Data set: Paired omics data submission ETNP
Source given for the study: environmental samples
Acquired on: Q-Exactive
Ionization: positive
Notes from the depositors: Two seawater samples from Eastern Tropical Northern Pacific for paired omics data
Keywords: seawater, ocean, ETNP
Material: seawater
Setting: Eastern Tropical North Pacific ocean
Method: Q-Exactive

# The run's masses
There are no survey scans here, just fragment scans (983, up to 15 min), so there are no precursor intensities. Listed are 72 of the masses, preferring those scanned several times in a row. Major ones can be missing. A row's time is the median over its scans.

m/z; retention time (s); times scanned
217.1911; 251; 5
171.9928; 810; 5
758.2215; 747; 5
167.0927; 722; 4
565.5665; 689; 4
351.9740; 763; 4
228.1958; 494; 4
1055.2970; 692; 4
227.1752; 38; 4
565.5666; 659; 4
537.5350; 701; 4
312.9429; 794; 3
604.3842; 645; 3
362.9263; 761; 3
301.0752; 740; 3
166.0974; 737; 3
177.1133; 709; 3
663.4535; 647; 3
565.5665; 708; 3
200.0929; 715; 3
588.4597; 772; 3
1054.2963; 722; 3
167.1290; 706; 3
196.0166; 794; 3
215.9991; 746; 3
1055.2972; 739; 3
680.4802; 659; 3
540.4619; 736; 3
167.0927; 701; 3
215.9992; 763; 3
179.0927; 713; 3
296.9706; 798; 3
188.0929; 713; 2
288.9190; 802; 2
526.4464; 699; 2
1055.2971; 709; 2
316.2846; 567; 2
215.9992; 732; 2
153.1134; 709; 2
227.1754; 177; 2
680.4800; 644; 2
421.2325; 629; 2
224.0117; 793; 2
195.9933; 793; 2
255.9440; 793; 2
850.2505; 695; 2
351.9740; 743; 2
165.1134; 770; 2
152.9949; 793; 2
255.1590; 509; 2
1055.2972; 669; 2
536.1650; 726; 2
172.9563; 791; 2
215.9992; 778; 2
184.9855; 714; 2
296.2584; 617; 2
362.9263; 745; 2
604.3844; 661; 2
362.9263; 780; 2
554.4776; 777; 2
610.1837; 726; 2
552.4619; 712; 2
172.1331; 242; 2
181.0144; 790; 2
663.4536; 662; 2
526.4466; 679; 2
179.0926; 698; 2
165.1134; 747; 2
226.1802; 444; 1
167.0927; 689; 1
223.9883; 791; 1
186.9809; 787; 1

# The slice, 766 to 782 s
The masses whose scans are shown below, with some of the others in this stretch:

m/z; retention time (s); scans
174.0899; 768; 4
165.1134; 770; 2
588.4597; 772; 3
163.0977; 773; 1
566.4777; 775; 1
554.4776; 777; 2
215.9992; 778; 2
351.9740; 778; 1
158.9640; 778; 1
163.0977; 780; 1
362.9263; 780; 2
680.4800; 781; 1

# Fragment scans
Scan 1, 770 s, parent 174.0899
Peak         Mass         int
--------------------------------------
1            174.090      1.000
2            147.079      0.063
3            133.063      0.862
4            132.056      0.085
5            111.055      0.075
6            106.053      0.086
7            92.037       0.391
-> No confident formula. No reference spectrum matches.

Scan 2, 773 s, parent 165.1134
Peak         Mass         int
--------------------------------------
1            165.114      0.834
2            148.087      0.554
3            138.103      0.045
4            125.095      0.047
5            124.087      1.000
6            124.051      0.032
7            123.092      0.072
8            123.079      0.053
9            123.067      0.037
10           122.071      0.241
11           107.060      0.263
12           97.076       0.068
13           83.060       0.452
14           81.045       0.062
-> The ion is C8H13N4+.
Peak assignments:
  165.114 C8H13N4+ precursor
  148.087 C8H10N3+ (loss of NH3)
  138.103 C7H12N3+ (loss of HCN)
  124.087 C6H10N3+ (loss of C2H3N)
  123.092 C7H11N2+ (loss of CH2N2)
  122.071 C6H8N3+ (loss of C2H5N)
  107.060 C6H7N2+ (loss of C2H6N2)
  97.076 C5H9N2+ (loss of C3H4N2)
  83.060 C4H7N2+ (loss of C4H6N2)
  81.045 C4H5N2+ (loss of C4H8N2)

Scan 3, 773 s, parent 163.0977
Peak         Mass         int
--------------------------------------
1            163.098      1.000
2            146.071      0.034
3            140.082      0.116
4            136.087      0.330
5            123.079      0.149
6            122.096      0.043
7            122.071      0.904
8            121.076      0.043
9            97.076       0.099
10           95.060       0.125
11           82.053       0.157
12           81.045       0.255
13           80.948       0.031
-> The ion is C8H11N4+.
Peak assignments:
  163.098 C8H11N4+ precursor
  136.087 C7H10N3+ (loss of HCN)
  123.079 C6H9N3+•
  122.071 C6H8N3+ (loss of C2H3N)
  121.076 C7H9N2+ (loss of CH2N2)
  97.076 C5H9N2+ (loss of C3H2N2)
  95.060 C5H7N2+ (loss of C3H4N2)
  81.045 C4H5N2+ (loss of C4H6N2)

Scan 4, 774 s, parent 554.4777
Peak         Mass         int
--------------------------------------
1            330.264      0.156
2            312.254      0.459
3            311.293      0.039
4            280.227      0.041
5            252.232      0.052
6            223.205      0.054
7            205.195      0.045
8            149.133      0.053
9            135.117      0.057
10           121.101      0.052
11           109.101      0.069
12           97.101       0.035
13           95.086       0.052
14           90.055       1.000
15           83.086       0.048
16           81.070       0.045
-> The ion is C33H64NO5+.
Peak assignments:
  330.264 C18H36NO4+
  312.254 C18H34NO3+
  280.227 C17H30NO2+
  252.232 C16H30NO+
  223.205 C15H27O+
  205.195 C15H25+
  149.133 C11H17+
  135.117 C10H15+
  121.101 C9H13+
  109.101 C8H13+
  95.086 C7H11+
  90.055 C3H8NO2+
  83.086 C6H11+
  81.070 C6H9+

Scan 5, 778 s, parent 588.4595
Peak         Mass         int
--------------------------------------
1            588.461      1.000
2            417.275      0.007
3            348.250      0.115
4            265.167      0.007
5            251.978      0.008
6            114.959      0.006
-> Ion C34H63NNaO5+, likely [M+Na]+ of C34H63NO5; structure open. Class: Carboxylic acids and derivatives. Another ion of the same compound would help confirm this.
Peak assignments:
  588.461 C34H63NNaO5+ precursor
  348.250 C19H35NNaO3+

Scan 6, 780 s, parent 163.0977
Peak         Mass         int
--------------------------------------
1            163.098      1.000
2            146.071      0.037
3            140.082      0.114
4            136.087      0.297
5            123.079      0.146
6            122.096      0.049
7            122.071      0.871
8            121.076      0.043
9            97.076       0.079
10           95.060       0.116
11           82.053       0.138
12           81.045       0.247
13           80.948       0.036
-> The ion is C8H11N4+.
Peak assignments:
  163.098 C8H11N4+ precursor
  146.071 C8H8N3+ (loss of NH3)
  136.087 C7H10N3+ (loss of HCN)
  123.079 C6H9N3+•
  122.071 C6H8N3+ (loss of C2H3N)
  121.076 C7H9N2+ (loss of CH2N2)
  97.076 C5H9N2+ (loss of C3H2N2)
  95.060 C5H7N2+ (loss of C3H4N2)
  81.045 C4H5N2+ (loss of C4H6N2)

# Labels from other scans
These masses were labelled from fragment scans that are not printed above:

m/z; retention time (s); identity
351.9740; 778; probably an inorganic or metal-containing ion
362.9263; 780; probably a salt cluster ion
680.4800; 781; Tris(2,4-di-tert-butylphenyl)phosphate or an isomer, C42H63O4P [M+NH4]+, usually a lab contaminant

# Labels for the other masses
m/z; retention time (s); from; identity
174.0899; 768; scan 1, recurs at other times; unknown (perhaps background, or a peak's tail)
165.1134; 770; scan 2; C8H13N4+
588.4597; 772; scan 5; probably C34H63NO5 [M+Na]+
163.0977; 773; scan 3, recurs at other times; C8H11N4+ (perhaps background, or a peak's tail)
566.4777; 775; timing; probably [M+H]+ of the molecule that gives 588.4597 (C34H63NO5)
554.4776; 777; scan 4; C33H64NO5+
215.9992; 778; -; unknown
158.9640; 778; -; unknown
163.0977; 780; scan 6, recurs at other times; C8H11N4+ (perhaps background, or a peak's tail)

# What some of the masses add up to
- At 772 s, 2 masses probably come from one molecule, C34H63NO5: 588.4597 [M+Na]+ and 566.4777 [M+H]+.